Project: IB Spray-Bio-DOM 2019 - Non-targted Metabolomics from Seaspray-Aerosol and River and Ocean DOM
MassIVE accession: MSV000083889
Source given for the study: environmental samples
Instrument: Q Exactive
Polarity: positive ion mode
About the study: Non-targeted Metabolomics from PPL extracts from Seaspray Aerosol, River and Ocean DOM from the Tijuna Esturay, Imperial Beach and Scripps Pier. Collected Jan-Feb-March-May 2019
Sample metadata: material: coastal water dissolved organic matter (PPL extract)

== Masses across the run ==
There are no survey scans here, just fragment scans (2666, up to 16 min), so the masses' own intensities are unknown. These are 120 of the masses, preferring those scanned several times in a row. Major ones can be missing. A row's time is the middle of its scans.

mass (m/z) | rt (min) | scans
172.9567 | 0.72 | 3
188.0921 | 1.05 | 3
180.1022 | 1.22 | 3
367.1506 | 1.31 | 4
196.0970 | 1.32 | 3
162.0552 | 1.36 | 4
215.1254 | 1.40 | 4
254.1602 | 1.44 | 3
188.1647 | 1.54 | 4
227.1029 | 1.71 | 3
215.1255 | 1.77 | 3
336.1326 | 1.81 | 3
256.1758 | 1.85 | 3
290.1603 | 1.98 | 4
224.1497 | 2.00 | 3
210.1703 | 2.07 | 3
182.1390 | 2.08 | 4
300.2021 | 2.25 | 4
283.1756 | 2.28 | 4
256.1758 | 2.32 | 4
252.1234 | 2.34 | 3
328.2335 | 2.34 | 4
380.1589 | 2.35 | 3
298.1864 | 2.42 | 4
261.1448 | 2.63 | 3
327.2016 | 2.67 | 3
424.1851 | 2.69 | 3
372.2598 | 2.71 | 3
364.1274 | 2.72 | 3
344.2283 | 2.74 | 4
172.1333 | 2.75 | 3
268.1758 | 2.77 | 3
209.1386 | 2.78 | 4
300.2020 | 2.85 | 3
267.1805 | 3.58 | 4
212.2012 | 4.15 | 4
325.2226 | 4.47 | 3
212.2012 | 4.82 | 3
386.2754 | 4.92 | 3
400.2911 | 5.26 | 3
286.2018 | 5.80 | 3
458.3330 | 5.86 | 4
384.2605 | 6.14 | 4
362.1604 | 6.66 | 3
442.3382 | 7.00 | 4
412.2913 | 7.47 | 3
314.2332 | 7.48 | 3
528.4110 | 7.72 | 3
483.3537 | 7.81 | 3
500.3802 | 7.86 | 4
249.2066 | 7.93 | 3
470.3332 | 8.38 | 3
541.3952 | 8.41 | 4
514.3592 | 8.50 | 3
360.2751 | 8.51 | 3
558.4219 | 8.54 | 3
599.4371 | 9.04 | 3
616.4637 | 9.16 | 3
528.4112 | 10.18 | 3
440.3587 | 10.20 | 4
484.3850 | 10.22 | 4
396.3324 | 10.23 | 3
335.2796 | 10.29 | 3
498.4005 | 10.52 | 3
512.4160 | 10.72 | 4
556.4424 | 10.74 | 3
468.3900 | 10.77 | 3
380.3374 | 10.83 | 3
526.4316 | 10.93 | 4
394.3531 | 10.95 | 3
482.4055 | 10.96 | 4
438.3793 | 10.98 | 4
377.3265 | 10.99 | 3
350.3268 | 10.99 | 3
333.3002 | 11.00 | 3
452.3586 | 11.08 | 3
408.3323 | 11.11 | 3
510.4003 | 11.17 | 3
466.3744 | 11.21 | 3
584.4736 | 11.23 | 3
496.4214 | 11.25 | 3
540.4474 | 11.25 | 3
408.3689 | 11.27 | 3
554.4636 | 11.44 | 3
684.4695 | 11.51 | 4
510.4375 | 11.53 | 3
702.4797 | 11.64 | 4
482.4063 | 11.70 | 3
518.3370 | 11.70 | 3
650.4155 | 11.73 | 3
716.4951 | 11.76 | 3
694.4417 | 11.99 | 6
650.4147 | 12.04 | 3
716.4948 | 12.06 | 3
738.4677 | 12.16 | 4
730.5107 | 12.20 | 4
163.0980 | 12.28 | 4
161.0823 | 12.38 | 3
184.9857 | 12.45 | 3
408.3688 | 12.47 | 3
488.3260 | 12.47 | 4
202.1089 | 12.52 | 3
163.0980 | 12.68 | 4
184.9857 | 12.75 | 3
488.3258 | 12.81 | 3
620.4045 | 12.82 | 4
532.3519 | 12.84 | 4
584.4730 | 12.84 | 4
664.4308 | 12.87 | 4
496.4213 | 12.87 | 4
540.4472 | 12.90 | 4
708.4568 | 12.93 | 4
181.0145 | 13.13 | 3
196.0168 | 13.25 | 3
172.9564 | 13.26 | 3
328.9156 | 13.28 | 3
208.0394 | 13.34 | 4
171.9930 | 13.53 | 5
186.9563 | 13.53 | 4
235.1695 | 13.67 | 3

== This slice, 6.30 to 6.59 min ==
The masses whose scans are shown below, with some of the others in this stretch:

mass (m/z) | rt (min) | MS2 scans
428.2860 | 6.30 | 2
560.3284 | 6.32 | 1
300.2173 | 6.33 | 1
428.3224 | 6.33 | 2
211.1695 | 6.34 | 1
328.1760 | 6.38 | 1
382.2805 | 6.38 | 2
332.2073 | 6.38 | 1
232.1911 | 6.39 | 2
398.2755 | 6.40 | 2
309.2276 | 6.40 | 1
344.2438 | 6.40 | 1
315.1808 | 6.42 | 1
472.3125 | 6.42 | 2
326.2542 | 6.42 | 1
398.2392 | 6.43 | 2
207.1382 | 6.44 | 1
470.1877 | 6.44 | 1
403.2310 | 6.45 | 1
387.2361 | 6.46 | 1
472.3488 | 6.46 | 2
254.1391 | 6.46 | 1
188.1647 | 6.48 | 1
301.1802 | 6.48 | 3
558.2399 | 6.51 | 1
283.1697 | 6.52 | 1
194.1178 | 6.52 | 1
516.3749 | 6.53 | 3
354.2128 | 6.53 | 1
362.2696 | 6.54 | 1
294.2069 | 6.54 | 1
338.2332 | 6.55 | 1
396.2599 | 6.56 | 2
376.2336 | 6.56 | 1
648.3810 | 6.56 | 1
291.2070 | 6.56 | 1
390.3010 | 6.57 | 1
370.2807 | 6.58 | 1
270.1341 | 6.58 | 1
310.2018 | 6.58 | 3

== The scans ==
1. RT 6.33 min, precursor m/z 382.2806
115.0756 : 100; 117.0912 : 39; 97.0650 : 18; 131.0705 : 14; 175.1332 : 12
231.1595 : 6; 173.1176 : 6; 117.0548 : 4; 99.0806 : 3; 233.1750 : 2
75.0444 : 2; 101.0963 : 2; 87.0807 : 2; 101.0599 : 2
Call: Likely formula C18H36O7 ([M+NH4]+, ion C18H40NO7+). Likely class: Organooxygen compounds.
Possible structures for C18H36O7 [M+NH4]+ (probability): CC(O)COC(C)COC(C)COC(C)COC(C)COCC1CO1 (in silico): 0.07; CC(O)COC(C)COCC(C)OCC(C)OCC1COC(C)(C)O1: 0.04; CC(=O)COCC(C)OCC(C)OCC(C)OCC(C)OCC(C)O (in silico): 0.03; none of these: 0.86
Fragment ions: m/z 175.1332 C9H19O3+; m/z 173.1176 C9H17O3+; m/z 131.0705 C6H11O3+; m/z 117.0912 C6H13O2+; m/z 117.0548 C5H9O3+; m/z 115.0756 C6H11O2+; m/z 97.0650 C6H9O+

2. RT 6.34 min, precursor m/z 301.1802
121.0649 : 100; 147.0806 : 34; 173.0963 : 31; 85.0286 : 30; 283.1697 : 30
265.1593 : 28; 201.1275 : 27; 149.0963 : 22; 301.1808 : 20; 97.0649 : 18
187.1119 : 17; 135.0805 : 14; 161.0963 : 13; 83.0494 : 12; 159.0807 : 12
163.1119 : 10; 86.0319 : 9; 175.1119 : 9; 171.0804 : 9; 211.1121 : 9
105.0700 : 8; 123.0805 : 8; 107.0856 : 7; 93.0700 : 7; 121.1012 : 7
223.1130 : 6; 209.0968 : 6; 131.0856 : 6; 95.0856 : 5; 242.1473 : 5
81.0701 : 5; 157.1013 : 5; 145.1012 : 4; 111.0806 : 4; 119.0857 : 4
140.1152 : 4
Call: Likely formula C19H24O3 ([M+H]+, ion C19H25O3+). Likely class: Steroids and steroid derivatives.
Possible structures for C19H24O3 [M+H]+ (probability): CC12C=CC(=O)C=C1CCC1C2C(O)CC2(C)C(=O)CCC12: 0.14; CC12C=CC(=O)CC1=CC(O)C1C2CCC2(C)C(=O)CCC12: 0.04; CC12C=CC(=O)C=C1CCC1C2CC(O)C2(C)C(=O)CCC12: 0.03; 14-Hydroxyandrosta-1,4-diene-3,17-dione, CC12C=CC(=O)C=C1CCC1C2CCC2(C)C(=O)CCC12O: 0.03; none of these: 0.76
Fragment ions: m/z 301.1808 precursor; m/z 283.1697 C19H23O2+ loss of H2O; m/z 265.1593 C19H21O+ loss of 2 H2O; m/z 223.1130 C16H15O+; m/z 211.1121 C15H15O+ loss of C4H10O2; m/z 201.1275 C14H17O+; m/z 187.1119 C13H15O+; m/z 175.1119 C12H15O+; m/z 173.0963 C12H13O+; m/z 171.0804 C12H11O+; m/z 163.1119 C11H15O+; m/z 161.0963 C11H13O+; m/z 159.0807 C11H11O+; m/z 157.1013 C12H13+; m/z 149.0963 C10H13O+; m/z 147.0806 C10H11O+; m/z 145.1012 C11H13+; m/z 135.0805 C9H11O+; m/z 131.0856 C10H11+; m/z 123.0805 C8H11O+; m/z 121.1012 C9H13+; m/z 121.0649 C8H9O+; m/z 107.0856 C8H11+; m/z 105.0700 C8H9+; m/z 97.0649 C6H9O+; m/z 95.0856 C7H11+; m/z 93.0700 C7H9+; m/z 85.0286 C4H5O2+; m/z 83.0494 C5H7O+; m/z 81.0701 C6H9+

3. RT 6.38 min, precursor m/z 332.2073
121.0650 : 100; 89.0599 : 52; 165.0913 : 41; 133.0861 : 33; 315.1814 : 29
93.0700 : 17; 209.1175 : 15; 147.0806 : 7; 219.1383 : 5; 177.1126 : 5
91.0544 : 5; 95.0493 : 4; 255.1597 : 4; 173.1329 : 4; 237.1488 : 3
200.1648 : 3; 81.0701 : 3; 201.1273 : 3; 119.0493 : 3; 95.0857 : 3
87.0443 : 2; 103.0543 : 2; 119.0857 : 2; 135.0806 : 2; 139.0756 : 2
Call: [M+NH4]+ of C16H26O6, probably 2-[2-[2-[2-(2-phenoxyethoxy)ethoxy]ethoxy]ethoxy]ethanol, OCCOCCOCCOCCOCCOc1ccccc1. Likely class: Phenol ethers.
Possible structures for C16H26O6 [M+NH4]+ (probability): 2-[2-[2-[2-(2-phenoxyethoxy)ethoxy]ethoxy]ethoxy]ethanol, OCCOCCOCCOCCOCCOc1ccccc1: 0.76; none of these: 0.24
Fragment ions: m/z 315.1814 C16H27O6+ loss of NH3; m/z 255.1597 C14H23O4+ loss of C2H7NO2; m/z 219.1383 C14H19O2+; m/z 177.1126 C8H17O4+; m/z 165.0913 C10H13O2+; m/z 147.0806 C10H11O+; m/z 133.0861 C6H13O3+; m/z 121.0650 C8H9O+; m/z 95.0493 C6H7O+; m/z 93.0700 C7H9+; m/z 91.0544 C7H7+; m/z 89.0599 C4H9O2+

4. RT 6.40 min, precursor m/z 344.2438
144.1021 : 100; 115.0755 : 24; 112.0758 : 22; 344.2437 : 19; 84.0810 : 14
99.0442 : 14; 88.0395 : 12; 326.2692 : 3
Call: The ion is C18H34NO5+.
Fragment ions: m/z 344.2437 precursor; m/z 144.1021 C7H14NO2+; m/z 115.0755 C6H11O2+; m/z 112.0758 C6H10NO+; m/z 99.0442 C5H7O2+; m/z 88.0395 C3H6NO2+; m/z 84.0810 C5H10N+

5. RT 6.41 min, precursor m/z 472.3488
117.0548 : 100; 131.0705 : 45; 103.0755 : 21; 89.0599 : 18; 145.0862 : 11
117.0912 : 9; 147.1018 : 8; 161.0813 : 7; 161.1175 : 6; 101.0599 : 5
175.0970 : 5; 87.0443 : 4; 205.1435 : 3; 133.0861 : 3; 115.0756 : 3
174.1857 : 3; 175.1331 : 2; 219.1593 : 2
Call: Likely formula C22H46O9 ([M+NH4]+, ion C22H50NO9+).
Fragment ions: m/z 175.0970 C8H15O4+; m/z 161.1175 C8H17O3+; m/z 161.0813 C7H13O4+; m/z 147.1018 C7H15O3+; m/z 145.0862 C7H13O3+; m/z 131.0705 C6H11O3+; m/z 117.0912 C6H13O2+; m/z 117.0548 C5H9O3+; m/z 103.0755 C5H11O2+; m/z 101.0599 C5H9O2+; m/z 89.0599 C4H9O2+; m/z 87.0443 C4H7O2+

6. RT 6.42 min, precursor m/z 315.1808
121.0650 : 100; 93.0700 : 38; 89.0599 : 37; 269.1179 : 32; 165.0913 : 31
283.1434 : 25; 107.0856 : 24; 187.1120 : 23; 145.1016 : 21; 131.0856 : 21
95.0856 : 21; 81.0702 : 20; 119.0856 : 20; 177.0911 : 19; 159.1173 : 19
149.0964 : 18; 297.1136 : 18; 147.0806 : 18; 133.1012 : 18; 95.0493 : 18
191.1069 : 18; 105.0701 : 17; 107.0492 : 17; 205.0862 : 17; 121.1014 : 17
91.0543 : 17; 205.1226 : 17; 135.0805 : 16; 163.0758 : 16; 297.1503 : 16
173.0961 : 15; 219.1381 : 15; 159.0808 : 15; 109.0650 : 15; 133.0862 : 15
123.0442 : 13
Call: Comes out with scan 3, and the two masses fit one molecule, C16H26O6, as [M+NH4]+ there and [M+H]+ here. That would make the ion C16H27O6+.
Fragment ions: m/z 219.1381 C14H19O2+; m/z 205.1226 C13H17O2+; m/z 187.1120 C13H15O+; m/z 173.0961 C12H13O+; m/z 165.0913 C10H13O2+; m/z 163.0758 C10H11O2+; m/z 159.1173 C12H15+; m/z 159.0808 C11H11O+; m/z 149.0964 C10H13O+; m/z 147.0806 C10H11O+; m/z 145.1016 C11H13+; m/z 135.0805 C9H11O+; m/z 133.1012 C10H13+; m/z 133.0862 C6H13O3+; m/z 131.0856 C10H11+; m/z 123.0442 C7H7O2+; m/z 121.1014 C9H13+; m/z 121.0650 C8H9O+; m/z 119.0856 C9H11+; m/z 109.0650 C7H9O+; m/z 107.0856 C8H11+; m/z 107.0492 C7H7O+; m/z 105.0701 C8H9+; m/z 95.0856 C7H11+; m/z 95.0493 C6H7O+; m/z 93.0700 C7H9+; m/z 91.0543 C7H7+; m/z 89.0599 C4H9O2+; m/z 81.0702 C6H9+

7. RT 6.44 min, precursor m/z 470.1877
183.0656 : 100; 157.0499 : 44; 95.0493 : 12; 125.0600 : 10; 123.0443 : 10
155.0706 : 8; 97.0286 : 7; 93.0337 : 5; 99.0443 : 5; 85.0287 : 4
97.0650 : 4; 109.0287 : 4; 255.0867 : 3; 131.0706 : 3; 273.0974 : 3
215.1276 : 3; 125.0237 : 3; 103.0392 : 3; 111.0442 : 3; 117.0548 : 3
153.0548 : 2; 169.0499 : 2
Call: Likely formula C18H28O13 ([M+NH4]+, ion C18H32NO13+).
Fragment ions: m/z 183.0656 C9H11O4+; m/z 157.0499 C7H9O4+; m/z 155.0706 C8H11O3+; m/z 125.0600 C7H9O2+; m/z 123.0443 C7H7O2+; m/z 99.0443 C5H7O2+; m/z 97.0650 C6H9O+; m/z 97.0286 C5H5O2+; m/z 95.0493 C6H7O+; m/z 93.0337 C6H5O+; m/z 85.0287 C4H5O2+

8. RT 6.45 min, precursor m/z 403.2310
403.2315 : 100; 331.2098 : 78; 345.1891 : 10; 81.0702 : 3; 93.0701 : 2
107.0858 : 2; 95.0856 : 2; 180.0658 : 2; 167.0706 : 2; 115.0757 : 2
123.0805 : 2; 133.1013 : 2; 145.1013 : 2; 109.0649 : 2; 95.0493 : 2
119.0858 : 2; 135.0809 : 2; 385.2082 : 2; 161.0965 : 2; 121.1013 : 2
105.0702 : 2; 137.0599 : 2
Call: Likely formula C18H36O8 ([M+Na]+, ion C18H36NaO8+). Likely class: Carboxylic acids and derivatives.
Possible structures for C18H36O8 [M+Na]+ (probability): CCC(C)COCCOCCOCCOCCOCCOCCC(=O)O: 0.27; CCCCCOCCOCCOCCOCCOCCOCCC(=O)O: 0.22; CC(O)COC(C)COC(C)COC(C)COC(C)COCCC(=O)O: 0.05; none of these: 0.46
Fragment ions: m/z 403.2315 precursor; m/z 345.1891 C15H30NaO7+ loss of C3H6O; m/z 331.2098 C15H32NaO6+ loss of C3H4O2

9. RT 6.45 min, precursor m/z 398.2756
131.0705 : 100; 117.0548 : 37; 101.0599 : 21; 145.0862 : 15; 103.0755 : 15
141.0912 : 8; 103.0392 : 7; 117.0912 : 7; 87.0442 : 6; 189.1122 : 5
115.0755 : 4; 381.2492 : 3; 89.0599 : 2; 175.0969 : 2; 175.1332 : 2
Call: Appears at about the same time as scan 8, and together they fit one molecule, C18H36O8, as [M+Na]+ there and [M+NH4]+ here. That would make the ion C18H40NO8+.
Fragment ions: m/z 189.1122 C9H17O4+; m/z 145.0862 C7H13O3+; m/z 141.0912 C8H13O2+; m/z 131.0705 C6H11O3+; m/z 117.0912 C6H13O2+; m/z 117.0548 C5H9O3+; m/z 103.0755 C5H11O2+; m/z 103.0392 C4H7O3+; m/z 101.0599 C5H9O2+; m/z 87.0442 C4H7O2+

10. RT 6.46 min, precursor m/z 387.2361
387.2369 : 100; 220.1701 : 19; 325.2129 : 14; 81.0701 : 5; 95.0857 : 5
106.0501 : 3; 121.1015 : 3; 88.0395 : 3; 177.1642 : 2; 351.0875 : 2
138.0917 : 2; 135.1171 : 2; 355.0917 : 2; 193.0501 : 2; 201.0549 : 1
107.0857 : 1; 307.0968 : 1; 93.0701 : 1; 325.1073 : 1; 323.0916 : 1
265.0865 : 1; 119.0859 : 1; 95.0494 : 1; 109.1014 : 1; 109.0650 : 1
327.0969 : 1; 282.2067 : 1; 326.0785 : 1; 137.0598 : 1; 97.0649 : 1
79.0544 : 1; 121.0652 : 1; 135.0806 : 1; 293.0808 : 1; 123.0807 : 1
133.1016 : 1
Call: Appears at about the same time as scan 1, and the two masses fit one molecule, C18H36O7, as [M+NH4]+ there and [M+Na]+ here. That would make the ion C18H36NaO7+.

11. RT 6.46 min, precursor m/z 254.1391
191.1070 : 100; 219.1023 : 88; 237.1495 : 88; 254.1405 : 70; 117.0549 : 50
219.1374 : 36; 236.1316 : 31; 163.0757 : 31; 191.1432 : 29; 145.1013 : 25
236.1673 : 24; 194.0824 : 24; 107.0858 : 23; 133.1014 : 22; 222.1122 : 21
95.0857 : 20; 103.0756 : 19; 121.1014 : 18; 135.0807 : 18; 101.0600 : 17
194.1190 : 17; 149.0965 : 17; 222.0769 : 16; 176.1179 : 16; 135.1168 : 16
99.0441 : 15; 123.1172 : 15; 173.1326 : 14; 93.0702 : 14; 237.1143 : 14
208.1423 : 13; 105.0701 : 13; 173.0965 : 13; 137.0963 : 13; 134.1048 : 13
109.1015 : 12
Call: The ion is C13H20NO4+.
Fragment ions: m/z 254.1405 precursor; m/z 222.1122 C12H16NO3+ loss of CH4O; m/z 219.1023 C13H15O3+ loss of H2O + NH3; m/z 194.0824 C10H12NO3+ loss of C3H8O; m/z 191.1070 C12H15O2+ loss of CH5NO2; m/z 173.0965 C12H13O+; m/z 163.0757 C10H11O2+ loss of C3H9NO2; m/z 149.0965 C10H13O+; m/z 145.1013 C11H13+; m/z 137.0963 C9H13O+; m/z 135.1168 C10H15+; m/z 135.0807 C9H11O+; m/z 133.1014 C10H13+; m/z 123.1172 C9H15+; m/z 121.1014 C9H13+; m/z 117.0549 C5H9O3+; m/z 109.1015 C8H13+; m/z 107.0858 C8H11+; m/z 105.0701 C8H9+; m/z 103.0756 C5H11O2+; m/z 101.0600 C5H9O2+; m/z 99.0441 C5H7O2+; m/z 95.0857 C7H11+; m/z 93.0702 C7H9+

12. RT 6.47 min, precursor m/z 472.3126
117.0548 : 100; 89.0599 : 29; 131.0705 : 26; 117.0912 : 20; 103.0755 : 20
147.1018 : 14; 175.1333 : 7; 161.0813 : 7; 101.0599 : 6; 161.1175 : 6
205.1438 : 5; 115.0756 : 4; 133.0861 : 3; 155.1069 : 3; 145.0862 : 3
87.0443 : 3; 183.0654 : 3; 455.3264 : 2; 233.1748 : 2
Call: Likely formula C21H42O10 ([M+NH4]+, ion C21H46NO10+). Likely class: Carboxylic acids and derivatives.
Possible structures for C21H42O10 [M+NH4]+ (probability): COC(=O)CCOCCOCCOCCOCCOCCOCCOCCOC(C)C: 0.25; CCOCCOCCOCCOCCOCCOCCOCCOCCC(=O)OCC: 0.12; CCCOCCOCCOCCOCCOCCOCCOCCOCCC(=O)OC: 0.03; none of these: 0.60
Fragment ions: m/z 205.1438 C10H21O4+; m/z 175.1333 C9H19O3+; m/z 161.1175 C8H17O3+; m/z 161.0813 C7H13O4+; m/z 147.1018 C7H15O3+; m/z 131.0705 C6H11O3+; m/z 117.0912 C6H13O2+; m/z 117.0548 C5H9O3+; m/z 103.0755 C5H11O2+; m/z 101.0599 C5H9O2+; m/z 89.0599 C4H9O2+

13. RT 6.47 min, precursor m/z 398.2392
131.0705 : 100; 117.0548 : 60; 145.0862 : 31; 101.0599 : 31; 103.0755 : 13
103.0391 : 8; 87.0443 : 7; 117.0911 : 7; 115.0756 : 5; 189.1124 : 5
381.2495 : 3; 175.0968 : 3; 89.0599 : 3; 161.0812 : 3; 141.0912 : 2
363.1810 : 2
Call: [M+NH4]+ of C17H32O9; a weak lead is CCOC(=O)CCOCCOCCOCCOCCOCCC(=O)OC or something close to it. Likely class: Carboxylic acids and derivatives.
Fragment ions: m/z 189.1124 C9H17O4+; m/z 145.0862 C7H13O3+; m/z 131.0705 C6H11O3+; m/z 117.0911 C6H13O2+; m/z 117.0548 C5H9O3+; m/z 115.0756 C6H11O2+; m/z 103.0755 C5H11O2+; m/z 103.0391 C4H7O3+; m/z 101.0599 C5H9O2+; m/z 87.0443 C4H7O2+

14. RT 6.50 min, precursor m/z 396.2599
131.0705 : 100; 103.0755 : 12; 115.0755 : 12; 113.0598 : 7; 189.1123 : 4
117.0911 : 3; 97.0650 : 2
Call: Best ion formula, uncertain: C18H38NO8+.
Fragment ions: m/z 131.0705 C6H11O3+; m/z 115.0755 C6H11O2+; m/z 113.0598 C6H9O2+; m/z 103.0755 C5H11O2+

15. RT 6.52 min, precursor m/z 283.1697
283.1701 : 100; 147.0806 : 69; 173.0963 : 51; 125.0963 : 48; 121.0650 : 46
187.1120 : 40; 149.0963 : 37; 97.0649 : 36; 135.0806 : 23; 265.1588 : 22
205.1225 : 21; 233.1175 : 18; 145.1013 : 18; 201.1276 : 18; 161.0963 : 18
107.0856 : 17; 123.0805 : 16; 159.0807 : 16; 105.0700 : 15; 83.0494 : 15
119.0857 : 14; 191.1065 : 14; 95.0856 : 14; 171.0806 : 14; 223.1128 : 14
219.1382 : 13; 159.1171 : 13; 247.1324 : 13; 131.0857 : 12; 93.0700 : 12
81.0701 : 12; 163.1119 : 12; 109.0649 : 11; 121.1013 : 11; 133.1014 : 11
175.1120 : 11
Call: Elutes with scan 2, and together they fit one molecule, C19H24O3, as [M+H]+ there and [M+H-H2O]+ here. That would make the ion C19H23O2+.
Fragment ions: m/z 283.1701 precursor; m/z 265.1588 C19H21O+ loss of H2O; m/z 223.1128 C16H15O+ loss of C3H8O; m/z 219.1382 C14H19O2+ loss of C5H4; m/z 205.1225 C13H17O2+ loss of C6H6; m/z 201.1276 C14H17O+ loss of C5H6O; m/z 191.1065 C12H15O2+ loss of C7H8; m/z 187.1120 C13H15O+ loss of C6H8O; m/z 175.1120 C12H15O+; m/z 173.0963 C12H13O+; m/z 171.0806 C12H11O+; m/z 163.1119 C11H15O+; m/z 161.0963 C11H13O+; m/z 159.1171 C12H15+; m/z 159.0807 C11H11O+; m/z 149.0963 C10H13O+; m/z 147.0806 C10H11O+; m/z 145.1013 C11H13+; m/z 135.0806 C9H11O+; m/z 133.1014 C10H13+; m/z 131.0857 C10H11+; m/z 125.0963 C8H13O+; m/z 123.0805 C8H11O+; m/z 121.1013 C9H13+; m/z 121.0650 C8H9O+; m/z 119.0857 C9H11+; m/z 109.0649 C7H9O+; m/z 107.0856 C8H11+; m/z 105.0700 C8H9+; m/z 97.0649 C6H9O+; m/z 95.0856 C7H11+; m/z 93.0700 C7H9+; m/z 83.0494 C5H7O+; m/z 81.0701 C6H9+

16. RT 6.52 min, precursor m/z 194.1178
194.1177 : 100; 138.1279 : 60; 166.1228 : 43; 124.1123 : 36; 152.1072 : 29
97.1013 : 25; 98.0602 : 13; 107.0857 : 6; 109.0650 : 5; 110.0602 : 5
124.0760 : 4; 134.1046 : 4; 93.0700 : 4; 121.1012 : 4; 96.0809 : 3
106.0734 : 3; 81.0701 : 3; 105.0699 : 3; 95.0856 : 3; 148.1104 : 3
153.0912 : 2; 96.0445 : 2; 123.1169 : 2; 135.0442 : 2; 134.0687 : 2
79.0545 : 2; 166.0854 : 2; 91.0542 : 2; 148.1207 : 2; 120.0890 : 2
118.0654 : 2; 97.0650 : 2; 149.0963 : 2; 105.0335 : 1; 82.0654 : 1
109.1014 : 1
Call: The ion is C11H16NO2+.
Fragment ions: m/z 194.1177 precursor; m/z 166.1228 C10H16NO+ loss of CO; m/z 152.1072 C9H14NO+ loss of C2H2O; m/z 138.1279 C9H16N+ loss of C2O2; m/z 124.1123 C8H14N+ loss of C3H2O2; m/z 124.0760 C7H10NO+ loss of C4H6O; m/z 121.1012 C9H13+ loss of C2H3NO2; m/z 110.0602 C6H8NO+ loss of C5H8O; m/z 109.0650 C7H9O+ loss of C4H7NO; m/z 107.0857 C8H11+ loss of C3H5NO2; m/z 105.0699 C8H9+ loss of C3H7NO2; m/z 98.0602 C5H8NO+ loss of C6H8O; m/z 97.1013 C7H13+ loss of C4H3NO2; m/z 96.0809 C6H10N+ loss of C5H6O2; m/z 95.0856 C7H11+ loss of C4H5NO2; m/z 93.0700 C7H9+; m/z 81.0701 C6H9+

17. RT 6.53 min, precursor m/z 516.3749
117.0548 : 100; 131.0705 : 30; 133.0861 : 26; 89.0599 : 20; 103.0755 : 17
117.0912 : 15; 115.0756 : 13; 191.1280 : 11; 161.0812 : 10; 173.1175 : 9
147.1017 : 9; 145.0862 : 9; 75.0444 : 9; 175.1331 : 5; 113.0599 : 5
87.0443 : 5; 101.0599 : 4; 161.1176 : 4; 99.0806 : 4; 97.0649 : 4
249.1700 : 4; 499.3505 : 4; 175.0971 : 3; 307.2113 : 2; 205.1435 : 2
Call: Likely formula C24H50O10 ([M+NH4]+, ion C24H54NO10+). Likely class: Organooxygen compounds.
Fragment ions: m/z 191.1280 C9H19O4+; m/z 175.1331 C9H19O3+; m/z 173.1175 C9H17O3+; m/z 161.1176 C8H17O3+; m/z 161.0812 C7H13O4+; m/z 147.1017 C7H15O3+; m/z 145.0862 C7H13O3+; m/z 133.0861 C6H13O3+; m/z 131.0705 C6H11O3+; m/z 117.0912 C6H13O2+; m/z 117.0548 C5H9O3+; m/z 115.0756 C6H11O2+; m/z 113.0599 C6H9O2+; m/z 103.0755 C5H11O2+; m/z 101.0599 C5H9O2+; m/z 99.0806 C6H11O+; m/z 89.0599 C4H9O2+; m/z 87.0443 C4H7O2+; m/z 75.0444 C3H7O2+

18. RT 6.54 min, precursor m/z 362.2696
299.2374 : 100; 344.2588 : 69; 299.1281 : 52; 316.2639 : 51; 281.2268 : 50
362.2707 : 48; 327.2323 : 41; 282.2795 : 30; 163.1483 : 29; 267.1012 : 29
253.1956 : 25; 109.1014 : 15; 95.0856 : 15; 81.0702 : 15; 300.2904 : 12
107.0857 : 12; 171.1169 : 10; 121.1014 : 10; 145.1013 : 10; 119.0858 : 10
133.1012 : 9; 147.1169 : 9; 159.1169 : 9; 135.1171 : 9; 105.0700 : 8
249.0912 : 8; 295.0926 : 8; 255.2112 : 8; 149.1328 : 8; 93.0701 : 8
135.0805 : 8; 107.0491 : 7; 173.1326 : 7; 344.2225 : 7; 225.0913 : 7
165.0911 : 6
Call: The ion is C22H36NO3+.
Fragment ions: m/z 362.2707 precursor; m/z 344.2588 C22H34NO2+ loss of H2O; m/z 327.2323 C22H31O2+ loss of H2O + NH3; m/z 316.2639 C21H34NO+ loss of CH2O2; m/z 299.2374 C21H31O+ loss of CH5NO2; m/z 281.2268 C21H29+; m/z 255.2112 C19H27+; m/z 253.1956 C19H25+; m/z 173.1326 C13H17+; m/z 171.1169 C13H15+; m/z 165.0911 C10H13O2+; m/z 163.1483 C12H19+; m/z 159.1169 C12H15+; m/z 149.1328 C11H17+; m/z 147.1169 C11H15+; m/z 145.1013 C11H13+; m/z 135.1171 C10H15+; m/z 135.0805 C9H11O+; m/z 133.1012 C10H13+; m/z 121.1014 C9H13+; m/z 119.0858 C9H11+; m/z 109.1014 C8H13+; m/z 107.0857 C8H11+; m/z 107.0491 C7H7O+; m/z 105.0700 C8H9+; m/z 95.0856 C7H11+; m/z 93.0701 C7H9+; m/z 81.0702 C6H9+

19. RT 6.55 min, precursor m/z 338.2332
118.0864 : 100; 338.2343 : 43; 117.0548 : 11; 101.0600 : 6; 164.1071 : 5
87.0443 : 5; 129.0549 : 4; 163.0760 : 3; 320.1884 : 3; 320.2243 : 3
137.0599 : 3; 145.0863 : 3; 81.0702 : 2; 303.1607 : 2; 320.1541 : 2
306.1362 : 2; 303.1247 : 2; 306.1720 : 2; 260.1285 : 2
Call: Likely formula C19H31NO4 ([M+H]+, ion C19H32NO4+).
Possible structures for C19H31NO4 [M+H]+ (probability): C=C1CCCC2(C)CC3OC(=O)C(CNC(C)(CO)CO)C3CC12: 0.14; none of these: 0.86
Fragment ions: m/z 338.2343 precursor; m/z 164.1071 C10H14NO+; m/z 118.0864 C5H12NO2+; m/z 117.0548 C5H9O3+; m/z 101.0600 C5H9O2+; m/z 87.0443 C4H7O2+

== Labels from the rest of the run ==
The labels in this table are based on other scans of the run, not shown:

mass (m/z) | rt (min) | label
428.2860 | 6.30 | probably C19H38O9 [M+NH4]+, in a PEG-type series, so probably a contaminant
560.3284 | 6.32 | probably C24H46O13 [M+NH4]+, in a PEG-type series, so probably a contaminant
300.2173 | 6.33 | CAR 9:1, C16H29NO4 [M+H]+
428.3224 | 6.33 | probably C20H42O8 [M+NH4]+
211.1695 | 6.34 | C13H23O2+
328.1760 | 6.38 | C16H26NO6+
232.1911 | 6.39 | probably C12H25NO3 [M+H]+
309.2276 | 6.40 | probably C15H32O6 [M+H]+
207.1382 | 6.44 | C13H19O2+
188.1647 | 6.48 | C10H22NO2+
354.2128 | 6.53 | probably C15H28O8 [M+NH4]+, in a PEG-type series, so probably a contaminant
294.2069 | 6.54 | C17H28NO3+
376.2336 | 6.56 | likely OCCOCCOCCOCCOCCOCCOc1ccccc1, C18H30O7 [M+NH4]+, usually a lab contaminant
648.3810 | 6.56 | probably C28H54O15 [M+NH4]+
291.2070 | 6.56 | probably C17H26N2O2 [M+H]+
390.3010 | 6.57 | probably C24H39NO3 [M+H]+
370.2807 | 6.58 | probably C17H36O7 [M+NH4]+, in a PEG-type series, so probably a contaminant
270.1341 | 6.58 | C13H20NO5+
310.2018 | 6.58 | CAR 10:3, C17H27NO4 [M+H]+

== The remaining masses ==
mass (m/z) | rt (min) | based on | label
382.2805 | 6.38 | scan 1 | probably C18H36O7 [M+NH4]+
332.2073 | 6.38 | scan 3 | likely 2-[2-[2-[2-(2-phenoxyethoxy)ethoxy]ethoxy]ethoxy]ethanol, C16H26O6 [M+NH4]+, usually a lab contaminant
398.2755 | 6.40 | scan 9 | probably C18H36O8 [M+NH4]+
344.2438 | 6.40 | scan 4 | C18H34NO5+
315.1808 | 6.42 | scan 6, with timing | probably [M+H]+ of the molecule that gives 332.2073 (C16H26O6), usually a lab contaminant
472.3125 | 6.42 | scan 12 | probably C21H42O10 [M+NH4]+, in a PEG-type series, so probably a contaminant
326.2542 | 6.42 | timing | probably [M+NH4]+ of the molecule that gives 309.2276 (C15H32O6)
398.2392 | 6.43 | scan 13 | tentatively CCOC(=O)CCOCCOCCOCCOCCOCCC(=O)OC or an isomer, C17H32O9 [M+NH4]+, usually a lab contaminant
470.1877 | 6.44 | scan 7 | probably C18H28O13 [M+NH4]+
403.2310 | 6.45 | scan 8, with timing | probably [M+Na]+ of the molecule that gives 398.2755 (C18H36O8)
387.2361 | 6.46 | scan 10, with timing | probably [M+Na]+ of the molecule that gives 382.2805 (C18H36O7)
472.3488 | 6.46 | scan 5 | probably C22H46O9 [M+NH4]+
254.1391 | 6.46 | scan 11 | C13H20NO4+
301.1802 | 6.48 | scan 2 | probably C19H24O3 [M+H]+
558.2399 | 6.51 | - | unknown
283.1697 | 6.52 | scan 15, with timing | probably [M+H-H2O]+ of the molecule that gives 301.1802 (C19H24O3)
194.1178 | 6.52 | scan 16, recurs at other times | C11H16NO2+ (perhaps background, or a peak's tail)
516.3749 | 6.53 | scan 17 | probably C24H50O10 [M+NH4]+
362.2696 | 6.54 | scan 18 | C22H36NO3+
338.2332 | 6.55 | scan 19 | probably C19H31NO4 [M+H]+
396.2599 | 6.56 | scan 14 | tentatively C18H38NO8+

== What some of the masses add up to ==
- At 6.38 min, 2 masses probably come from one molecule, C18H36O7: 382.2805 [M+NH4]+ and 387.2361 [M+Na]+.
- At 6.38 min, 2 masses probably come from one molecule, likely 2-[2-[2-[2-(2-phenoxyethoxy)ethoxy]ethoxy]ethoxy]ethanol (C16H26O6), usually a lab contaminant: 332.2073 [M+NH4]+ and 315.1808 [M+H]+.
- At 6.40 min, 2 masses probably come from one molecule, C18H36O8: 398.2755 [M+NH4]+ and 403.2310 [M+Na]+.
- At 6.40 min, 2 masses probably come from one molecule, C15H32O6: 309.2276 [M+H]+ and 326.2542 [M+NH4]+.
- At 6.48 min, 2 masses probably come from one molecule, C19H24O3: 301.1802 [M+H]+ and 283.1697 [M+H-H2O]+.